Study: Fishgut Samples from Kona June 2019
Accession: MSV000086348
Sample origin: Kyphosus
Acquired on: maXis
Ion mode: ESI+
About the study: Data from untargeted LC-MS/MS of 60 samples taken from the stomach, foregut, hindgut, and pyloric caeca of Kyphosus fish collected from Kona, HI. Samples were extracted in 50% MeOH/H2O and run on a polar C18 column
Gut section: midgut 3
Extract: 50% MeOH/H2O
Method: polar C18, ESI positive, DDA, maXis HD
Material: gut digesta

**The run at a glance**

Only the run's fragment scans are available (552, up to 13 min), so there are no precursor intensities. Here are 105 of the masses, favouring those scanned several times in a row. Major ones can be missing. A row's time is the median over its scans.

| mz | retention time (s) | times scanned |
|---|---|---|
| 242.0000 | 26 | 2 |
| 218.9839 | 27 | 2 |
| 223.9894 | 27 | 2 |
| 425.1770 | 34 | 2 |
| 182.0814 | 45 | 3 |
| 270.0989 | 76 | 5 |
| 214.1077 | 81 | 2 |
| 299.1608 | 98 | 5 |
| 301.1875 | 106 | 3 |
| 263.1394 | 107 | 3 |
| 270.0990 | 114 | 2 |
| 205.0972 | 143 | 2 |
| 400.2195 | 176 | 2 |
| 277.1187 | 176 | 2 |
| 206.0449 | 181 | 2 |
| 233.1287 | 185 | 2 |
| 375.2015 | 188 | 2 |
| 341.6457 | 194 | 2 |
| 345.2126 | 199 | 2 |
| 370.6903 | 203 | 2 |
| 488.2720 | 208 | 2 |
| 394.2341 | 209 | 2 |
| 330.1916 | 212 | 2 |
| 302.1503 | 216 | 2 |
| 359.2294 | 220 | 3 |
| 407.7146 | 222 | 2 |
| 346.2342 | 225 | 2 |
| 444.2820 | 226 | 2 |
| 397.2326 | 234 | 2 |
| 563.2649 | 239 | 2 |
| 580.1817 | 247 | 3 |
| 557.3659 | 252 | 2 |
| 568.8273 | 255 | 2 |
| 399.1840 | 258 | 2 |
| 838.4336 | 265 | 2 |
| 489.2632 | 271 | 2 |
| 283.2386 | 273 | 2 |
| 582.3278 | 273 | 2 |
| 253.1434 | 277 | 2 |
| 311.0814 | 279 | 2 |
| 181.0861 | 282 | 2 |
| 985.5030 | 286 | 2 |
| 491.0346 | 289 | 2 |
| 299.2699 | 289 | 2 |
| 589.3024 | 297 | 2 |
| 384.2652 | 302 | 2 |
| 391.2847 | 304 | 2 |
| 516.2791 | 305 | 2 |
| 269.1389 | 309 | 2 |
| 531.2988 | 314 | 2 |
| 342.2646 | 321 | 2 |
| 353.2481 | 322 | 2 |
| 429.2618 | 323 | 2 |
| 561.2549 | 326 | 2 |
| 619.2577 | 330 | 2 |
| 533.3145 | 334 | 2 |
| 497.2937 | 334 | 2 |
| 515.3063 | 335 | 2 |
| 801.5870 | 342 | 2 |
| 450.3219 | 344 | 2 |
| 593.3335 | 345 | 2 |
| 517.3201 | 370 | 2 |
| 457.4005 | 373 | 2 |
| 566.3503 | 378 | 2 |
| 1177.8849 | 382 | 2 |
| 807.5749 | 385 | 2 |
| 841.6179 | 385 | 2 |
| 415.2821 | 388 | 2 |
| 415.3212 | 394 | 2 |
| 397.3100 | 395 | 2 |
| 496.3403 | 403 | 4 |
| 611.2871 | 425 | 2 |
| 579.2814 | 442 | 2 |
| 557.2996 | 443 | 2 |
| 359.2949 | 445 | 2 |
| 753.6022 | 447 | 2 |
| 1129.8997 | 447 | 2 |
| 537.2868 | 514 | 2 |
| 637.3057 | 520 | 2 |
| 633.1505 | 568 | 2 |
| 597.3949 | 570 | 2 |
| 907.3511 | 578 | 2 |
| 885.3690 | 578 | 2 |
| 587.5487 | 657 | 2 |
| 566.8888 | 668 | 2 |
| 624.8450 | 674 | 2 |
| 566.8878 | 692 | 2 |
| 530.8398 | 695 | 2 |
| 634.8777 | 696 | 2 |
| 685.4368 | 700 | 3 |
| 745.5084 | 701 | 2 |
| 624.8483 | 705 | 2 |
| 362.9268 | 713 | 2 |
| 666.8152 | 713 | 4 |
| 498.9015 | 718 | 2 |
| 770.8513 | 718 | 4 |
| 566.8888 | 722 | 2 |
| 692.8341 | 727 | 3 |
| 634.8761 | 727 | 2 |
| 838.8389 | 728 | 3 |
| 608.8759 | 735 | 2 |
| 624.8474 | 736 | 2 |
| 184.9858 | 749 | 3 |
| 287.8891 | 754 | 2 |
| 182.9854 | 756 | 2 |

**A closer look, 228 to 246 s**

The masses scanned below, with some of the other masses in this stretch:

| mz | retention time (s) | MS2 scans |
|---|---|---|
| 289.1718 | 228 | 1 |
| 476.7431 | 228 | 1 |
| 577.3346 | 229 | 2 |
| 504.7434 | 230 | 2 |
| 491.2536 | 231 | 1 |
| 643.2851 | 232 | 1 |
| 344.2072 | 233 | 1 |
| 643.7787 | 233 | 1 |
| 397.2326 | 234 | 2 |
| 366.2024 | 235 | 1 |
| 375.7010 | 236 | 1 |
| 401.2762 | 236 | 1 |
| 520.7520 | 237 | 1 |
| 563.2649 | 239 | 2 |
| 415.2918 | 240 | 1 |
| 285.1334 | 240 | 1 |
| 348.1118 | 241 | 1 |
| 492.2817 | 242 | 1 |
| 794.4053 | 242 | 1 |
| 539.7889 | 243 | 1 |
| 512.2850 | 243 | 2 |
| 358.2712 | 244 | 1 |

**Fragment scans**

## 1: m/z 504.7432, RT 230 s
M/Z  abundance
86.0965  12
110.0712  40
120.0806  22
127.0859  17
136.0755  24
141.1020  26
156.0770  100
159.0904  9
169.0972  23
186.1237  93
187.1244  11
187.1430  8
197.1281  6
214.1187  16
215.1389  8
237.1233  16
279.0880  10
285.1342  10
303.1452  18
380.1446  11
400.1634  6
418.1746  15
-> Low-mass fragments fit 169.0972 C8H13N2O2+, 156.0770 C6H10N3O2+, 120.0806 C8H10N+, 110.0712 C5H8N3+, 86.0965 C5H12N+. Often a marker: 120.0806 (phenylalanine immonium), 110.0712 (histidine immonium); isomers are possible.

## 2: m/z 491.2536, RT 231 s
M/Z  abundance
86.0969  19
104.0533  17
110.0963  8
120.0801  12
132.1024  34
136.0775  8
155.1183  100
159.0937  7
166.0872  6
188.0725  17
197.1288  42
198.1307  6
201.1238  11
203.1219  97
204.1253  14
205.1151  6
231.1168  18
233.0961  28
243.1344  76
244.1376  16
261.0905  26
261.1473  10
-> Ion C21H39N4O7S+, likely [M+H]+ of C21H38N4O7S; structure open. Likely class: Carboxylic acids and derivatives.
Annotated peaks: 86.0969 C5H12N+; 104.0533 C4H10NS+; 110.0963 C7H12N+; 120.0801 C8H10N+; 132.1024 C6H14NO2+; 155.1183 C8H15N2O+; 166.0872 C9H12NO2+; 197.1288 C10H17N2O2+; 201.1238 C9H17N2O3+; 203.1219 C9H19N2OS+; 243.1344 C11H19N2O4+

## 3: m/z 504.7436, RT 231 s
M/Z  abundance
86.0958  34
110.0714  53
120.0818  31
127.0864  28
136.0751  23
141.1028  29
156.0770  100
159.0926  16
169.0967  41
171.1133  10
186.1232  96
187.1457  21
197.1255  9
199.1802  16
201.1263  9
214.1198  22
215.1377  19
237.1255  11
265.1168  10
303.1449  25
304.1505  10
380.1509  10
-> Low-mass fragments fit 141.1028 C7H13N2O+, 110.0714 C5H8N3+, 86.0958 C5H12N+. Often a marker: 110.0714 (histidine immonium), 86.0958 (leucine or isoleucine immonium); isomers are possible.

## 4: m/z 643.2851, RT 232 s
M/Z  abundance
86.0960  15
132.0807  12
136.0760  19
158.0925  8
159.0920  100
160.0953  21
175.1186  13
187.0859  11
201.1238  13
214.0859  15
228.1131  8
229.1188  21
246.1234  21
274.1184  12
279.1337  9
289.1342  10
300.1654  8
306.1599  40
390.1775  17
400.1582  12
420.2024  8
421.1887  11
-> Low-mass fragments fit 159.0920 C10H11N2+, 158.0925 C6H12N3O2+, 136.0760 C8H10NO+, 132.0807 C9H10N+, 86.0960 C5H12N+. Often a marker: 159.0920 (tryptophan immonium), 136.0760 (tyrosine immonium); isomers are possible.

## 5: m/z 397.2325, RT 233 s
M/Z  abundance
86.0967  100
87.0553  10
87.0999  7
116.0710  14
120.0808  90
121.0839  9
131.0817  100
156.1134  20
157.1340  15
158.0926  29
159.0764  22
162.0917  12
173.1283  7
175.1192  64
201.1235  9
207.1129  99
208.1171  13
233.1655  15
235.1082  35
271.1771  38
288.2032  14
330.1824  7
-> Tentative formulas, best first: C19H30N6NaO2+ 0.32. Low-mass fragments fit 159.0764 C6H11N2O3+, 158.0926 C6H12N3O2+, 157.1340 C8H17N2O+, 131.0817 C5H11N2O2+, 120.0808 C8H10N+, 116.0710 C5H10NO2+, 87.0553 C3H7N2O+, 86.0967 C5H12N+. Often a marker: 120.0808 (phenylalanine immonium), 86.0967 (leucine or isoleucine immonium); isomers are possible.

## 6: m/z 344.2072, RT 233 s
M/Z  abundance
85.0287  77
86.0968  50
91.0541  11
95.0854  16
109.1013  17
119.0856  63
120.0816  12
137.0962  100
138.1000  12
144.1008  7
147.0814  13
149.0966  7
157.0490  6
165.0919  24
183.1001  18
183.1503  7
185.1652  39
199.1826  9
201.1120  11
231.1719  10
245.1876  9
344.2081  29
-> CAR 10:2;O2, C17H29NO6, [M+H]+; acylcarnitine by its class-specific fragments.
Annotated peaks: 85.0287 C4H5O2+; 86.0968 C5H12N+; 91.0541 C7H7+; 95.0854 C7H11+; 109.1013 C8H13+; 119.0856 C9H11+; 120.0816 C8H10N+; 137.0962 C9H13O+; 147.0814 C10H11O+; 149.0966 C10H13O+; 157.0490 C7H9O4+; 165.0919 C10H13O2+; 201.1120 C10H17O4+; 344.2081 precursor

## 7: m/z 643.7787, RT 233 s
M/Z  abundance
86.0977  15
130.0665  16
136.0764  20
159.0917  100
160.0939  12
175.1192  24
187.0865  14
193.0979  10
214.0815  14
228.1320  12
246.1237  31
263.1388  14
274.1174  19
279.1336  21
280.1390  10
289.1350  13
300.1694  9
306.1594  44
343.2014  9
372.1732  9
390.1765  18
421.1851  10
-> Low-mass fragments fit 159.0917 C10H11N2+, 136.0764 C8H10NO+. Often a marker: 159.0917 (tryptophan immonium), 136.0764 (tyrosine immonium); isomers are possible.

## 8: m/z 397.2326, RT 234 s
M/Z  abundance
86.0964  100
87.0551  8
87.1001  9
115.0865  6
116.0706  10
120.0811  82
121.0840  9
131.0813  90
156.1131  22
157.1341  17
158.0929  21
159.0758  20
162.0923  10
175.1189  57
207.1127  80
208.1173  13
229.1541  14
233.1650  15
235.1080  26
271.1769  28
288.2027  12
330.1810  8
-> Tentative formulas, best first: C19H30N6NaO2+ 0.33. Low-mass fragments fit 159.0758 C6H11N2O3+, 157.1341 C8H17N2O+, 156.1131 C7H14N3O+, 131.0813 C5H11N2O2+, 120.0811 C8H10N+, 116.0706 C5H10NO2+, 115.0865 C5H11N2O+, 87.0551 C3H7N2O+, 86.0964 C5H12N+. Often a marker: 120.0811 (phenylalanine immonium), 86.0964 (leucine or isoleucine immonium); isomers are possible.

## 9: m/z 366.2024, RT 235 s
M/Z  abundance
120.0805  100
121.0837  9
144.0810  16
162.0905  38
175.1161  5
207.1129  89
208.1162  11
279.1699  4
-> Ion C18H28N3O5+, likely [M+H]+ of C18H27N3O5; structure open. Likely class: Polypeptides.
Ranked candidates for C18H27N3O5 [M+H]+: Ser-Phe-Leu, CC(C)CC(NC(=O)C(Cc1ccccc1)NC(=O)C(N)CO)C(=O)O: 23%; Ser-Phe-Ile, CCC(C)C(NC(=O)C(Cc1ccccc1)NC(=O)C(N)CO)C(=O)O: 15%; not listed: 62%
Annotated peaks: 120.0805 C8H10N+; 144.0810 C10H10N+; 162.0905 C10H12NO+; 207.1129 C11H15N2O2+; 279.1699 C15H23N2O3+ (loss of C3H5NO2)

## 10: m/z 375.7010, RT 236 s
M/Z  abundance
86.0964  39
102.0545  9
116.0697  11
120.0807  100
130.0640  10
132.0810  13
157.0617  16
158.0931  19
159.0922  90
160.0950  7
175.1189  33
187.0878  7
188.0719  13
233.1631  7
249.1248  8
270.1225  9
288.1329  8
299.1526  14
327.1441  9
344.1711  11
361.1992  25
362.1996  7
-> Low-mass fragments fit 159.0922 C10H11N2+, 132.0810 C9H10N+, 120.0807 C8H10N+, 102.0545 C4H8NO2+, 86.0964 C5H12N+. Often a marker: 159.0922 (tryptophan immonium), 120.0807 (phenylalanine immonium), 86.0964 (leucine or isoleucine immonium); isomers are possible.

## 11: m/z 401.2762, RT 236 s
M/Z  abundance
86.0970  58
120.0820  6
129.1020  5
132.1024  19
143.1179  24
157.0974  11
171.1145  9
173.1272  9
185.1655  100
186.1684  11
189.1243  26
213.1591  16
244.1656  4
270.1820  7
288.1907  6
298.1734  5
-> Ion C19H37N4O5+, likely [M+H]+ of C19H36N4O5; structure open. Likely class: Polypeptides.
Annotated peaks: 86.0970 C5H12N+; 129.1020 C6H13N2O+; 132.1024 C6H14NO2+; 143.1179 C7H15N2O+; 157.0974 C7H13N2O2+; 185.1655 C10H21N2O+; 189.1243 C8H17N2O3+; 213.1591 C11H21N2O2+; 244.1656 C11H22N3O3+; 270.1820 C13H24N3O3+; 288.1907 C13H26N3O4+

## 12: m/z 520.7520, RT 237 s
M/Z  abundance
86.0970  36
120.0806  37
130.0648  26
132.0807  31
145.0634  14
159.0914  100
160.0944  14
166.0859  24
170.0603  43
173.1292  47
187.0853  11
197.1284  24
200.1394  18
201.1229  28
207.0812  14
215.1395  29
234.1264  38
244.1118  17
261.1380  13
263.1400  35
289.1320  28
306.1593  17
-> Low-mass fragments fit 159.0914 C10H11N2+, 132.0807 C9H10N+, 130.0648 C9H8N+, 120.0806 C8H10N+, 86.0970 C5H12N+. Often a marker: 159.0914 (tryptophan immonium), 130.0648 (indole methylene), 120.0806 (phenylalanine immonium); isomers are possible.

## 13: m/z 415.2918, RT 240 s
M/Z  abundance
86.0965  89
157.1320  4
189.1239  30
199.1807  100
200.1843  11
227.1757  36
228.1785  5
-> Ion C20H39N4O5+, likely [M+H]+ of C20H38N4O5; structure open.
Annotated peaks: 86.0965 C5H12N+; 189.1239 C8H17N2O3+; 199.1807 C11H23N2O+; 227.1757 C12H23N2O2+

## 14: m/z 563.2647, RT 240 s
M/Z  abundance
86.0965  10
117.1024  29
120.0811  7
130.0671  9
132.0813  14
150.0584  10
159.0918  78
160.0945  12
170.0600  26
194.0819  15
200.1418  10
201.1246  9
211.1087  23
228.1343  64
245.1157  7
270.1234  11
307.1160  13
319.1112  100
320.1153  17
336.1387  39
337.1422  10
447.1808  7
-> Ion C26H39N6O6S+, likely [M+H]+ of C26H38N6O6S; structure open. Likely class: Polypeptides.
Ranked candidates for C26H38N6O6S [M+H]+: CSCCC(NC(=O)C(Cc1c[nH]c2ccccc12)NC(=O)C(CCC(N)=O)NC(=O)C(N)C(C)C)C(=O)O (in silico): 23%; not listed: 77%
Annotated peaks: 86.0965 C5H12N+; 117.1024 C5H13N2O+; 120.0811 C8H10N+; 132.0813 C9H10N+; 150.0584 C5H12NO2S+; 159.0918 C10H11N2+; 194.0819 C10H12NO3+; 211.1087 C10H15N2O3+; 228.1343 C10H18N3O3+; 319.1112 C16H19N2O3S+; 447.1808 C20H27N6O4S+

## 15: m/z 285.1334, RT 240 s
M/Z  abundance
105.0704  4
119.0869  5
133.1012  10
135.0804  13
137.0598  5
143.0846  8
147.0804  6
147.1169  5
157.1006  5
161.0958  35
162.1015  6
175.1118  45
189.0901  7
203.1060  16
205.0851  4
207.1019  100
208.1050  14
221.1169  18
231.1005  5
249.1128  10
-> Ion C14H21O6+, likely [M+H]+ of C14H20O6; structure open.
Annotated peaks: 105.0704 C8H9+; 133.1012 C10H13+; 135.0804 C9H11O+; 137.0598 C8H9O2+; 143.0846 C11H11+; 147.0804 C10H11O+; 147.1169 C11H15+; 157.1006 C12H13+; 161.0958 C11H13O+; 175.1118 C12H15O+; 203.1060 C13H15O2+; 205.0851 C12H13O3+; 207.1019 C12H15O3+ (loss of C2H6O3); 221.1169 C13H17O3+ (loss of CH2O2 + H2O); 249.1128 C14H17O4+ (loss of 2 H2O)

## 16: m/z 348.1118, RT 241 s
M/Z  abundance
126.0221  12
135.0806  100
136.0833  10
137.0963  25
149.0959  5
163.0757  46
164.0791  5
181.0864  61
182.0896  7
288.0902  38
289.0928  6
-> Best ion formula, uncertain: C14H22NO7S+.
Annotated peaks: 126.0221 C2H8NO3S+; 135.0806 C9H11O+; 137.0963 C9H13O+; 149.0959 C10H13O+; 163.0757 C10H11O2+; 181.0864 C10H13O3+; 288.0902 C12H18NO5S+ (loss of C2H4O2)

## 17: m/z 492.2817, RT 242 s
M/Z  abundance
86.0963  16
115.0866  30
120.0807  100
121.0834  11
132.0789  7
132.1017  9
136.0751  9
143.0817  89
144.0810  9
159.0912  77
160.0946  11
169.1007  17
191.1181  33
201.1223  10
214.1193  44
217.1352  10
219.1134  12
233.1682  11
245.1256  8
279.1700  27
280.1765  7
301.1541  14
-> Best ion formula, uncertain: C24H38N5O6+.
Ranked candidates for C24H37N5O6 [M+H]+: CC(C)CC(NC(=O)C(C)NC(=O)C(C)NC(=O)C(C)NC(=O)C(N)Cc1ccccc1)C(=O)O: 7%; CCC(C)C(NC(=O)C(N)Cc1ccccc1)C(=O)NC(C)C(=O)NC(C)C(=O)NC(C)C(=O)O (in silico): 3%; not listed: 90%
Annotated peaks: 86.0963 C5H12N+; 115.0866 C5H11N2O+; 120.0807 C8H10N+; 132.1017 C6H14NO2+; 136.0751 C8H10NO+; 143.0817 C6H11N2O2+; 144.0810 C10H10N+; 159.0912 C10H11N2+; 169.1007 C13H13+; 191.1181 C11H15N2O+; 214.1193 C9H16N3O3+; 219.1134 C12H15N2O2+; 279.1700 C15H23N2O3+; 301.1541 C17H21N2O3+

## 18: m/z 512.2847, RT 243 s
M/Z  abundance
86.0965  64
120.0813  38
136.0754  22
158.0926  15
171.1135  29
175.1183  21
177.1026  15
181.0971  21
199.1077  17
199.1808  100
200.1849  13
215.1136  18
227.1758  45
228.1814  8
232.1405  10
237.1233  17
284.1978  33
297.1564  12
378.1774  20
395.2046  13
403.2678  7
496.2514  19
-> Low-mass fragments fit 158.0926 C6H12N3O2+, 120.0813 C8H10N+, 86.0965 C5H12N+. Often a marker: 120.0813 (phenylalanine immonium), 86.0965 (leucine or isoleucine immonium); isomers are possible.

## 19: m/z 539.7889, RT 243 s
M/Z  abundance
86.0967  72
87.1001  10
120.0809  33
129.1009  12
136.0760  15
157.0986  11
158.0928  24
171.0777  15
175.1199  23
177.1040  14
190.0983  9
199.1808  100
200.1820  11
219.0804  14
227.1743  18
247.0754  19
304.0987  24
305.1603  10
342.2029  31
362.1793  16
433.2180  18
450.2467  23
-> Low-mass fragments fit 136.0760 C8H10NO+, 120.0809 C8H10N+, 86.0967 C5H12N+. Often a marker: 136.0760 (tyrosine immonium), 120.0809 (phenylalanine immonium), 86.0967 (leucine or isoleucine immonium); isomers are possible.

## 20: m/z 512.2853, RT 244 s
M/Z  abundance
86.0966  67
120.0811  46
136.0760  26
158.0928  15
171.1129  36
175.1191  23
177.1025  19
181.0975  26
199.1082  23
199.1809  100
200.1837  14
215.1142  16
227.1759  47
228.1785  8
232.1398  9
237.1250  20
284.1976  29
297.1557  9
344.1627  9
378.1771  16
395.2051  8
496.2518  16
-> Low-mass fragments fit 171.1129 C8H15N2O2+, 136.0760 C8H10NO+, 120.0811 C8H10N+, 86.0966 C5H12N+. Often a marker: 136.0760 (tyrosine immonium), 120.0811 (phenylalanine immonium), 86.0966 (leucine or isoleucine immonium); isomers are possible.

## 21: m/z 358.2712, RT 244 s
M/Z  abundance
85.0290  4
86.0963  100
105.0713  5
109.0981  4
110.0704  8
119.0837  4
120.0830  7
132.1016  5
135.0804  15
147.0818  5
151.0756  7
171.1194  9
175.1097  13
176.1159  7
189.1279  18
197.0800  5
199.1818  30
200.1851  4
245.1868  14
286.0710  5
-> Ion C18H36N3O4+, likely [M+H]+ of C18H35N3O4; structure open.
Ranked candidates for C18H35N3O4 [M+H]+: Leu-leu-leu, CC(C)CC(N)C(=O)NC(CC(C)C)C(=O)NC(CC(C)C)C(=O)O: 29%; Ile-Ile-Ile, CCC(C)C(N)C(=O)NC(C(=O)NC(C(=O)O)C(C)CC)C(C)CC: 6%; Leu-Ile-Ile, CCC(C)C(NC(=O)C(NC(=O)C(N)CC(C)C)C(C)CC)C(=O)O: 4%; Ile-Ile-Leu, CCC(C)C(N)C(=O)NC(C(=O)NC(CC(C)C)C(=O)O)C(C)CC: 4%; not listed: 57%
Annotated peaks: 85.0290 C4H5O2+; 86.0963 C5H12N+; 110.0704 C5H8N3+; 132.1016 C6H14NO2+; 135.0804 C9H11O+; 151.0756 C9H11O2+; 175.1097 C10H13N3+•; 189.1279 C13H17O+; 245.1868 C12H25N2O3+

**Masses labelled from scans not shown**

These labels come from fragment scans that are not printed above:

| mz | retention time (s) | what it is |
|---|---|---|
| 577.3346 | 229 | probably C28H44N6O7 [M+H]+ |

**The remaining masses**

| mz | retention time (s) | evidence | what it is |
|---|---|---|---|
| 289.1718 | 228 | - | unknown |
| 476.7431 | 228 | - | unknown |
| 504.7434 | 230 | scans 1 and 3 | unknown |
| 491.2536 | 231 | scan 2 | probably C21H38N4O7S [M+H]+ |
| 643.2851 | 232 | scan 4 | unknown |
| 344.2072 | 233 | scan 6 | CAR 10:2;O2, C17H29NO6 [M+H]+ |
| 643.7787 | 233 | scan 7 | unknown |
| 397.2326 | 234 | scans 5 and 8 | unknown |
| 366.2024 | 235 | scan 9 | probably C18H27N3O5 [M+H]+ |
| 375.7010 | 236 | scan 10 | unknown |
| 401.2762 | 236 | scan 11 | probably C19H36N4O5 [M+H]+ |
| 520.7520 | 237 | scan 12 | unknown |
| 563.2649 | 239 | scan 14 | probably C26H38N6O6S [M+H]+ |
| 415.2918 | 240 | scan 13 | probably C20H38N4O5 [M+H]+ |
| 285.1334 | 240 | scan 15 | probably C14H20O6 [M+H]+ |
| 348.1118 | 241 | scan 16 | tentatively C14H22NO7S+ |
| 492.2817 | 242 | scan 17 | tentatively C24H38N5O6+ |
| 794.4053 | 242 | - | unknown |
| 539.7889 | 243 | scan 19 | unknown |
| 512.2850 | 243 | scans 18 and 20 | unknown |
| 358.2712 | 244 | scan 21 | probably C18H35N3O4 [M+H]+ |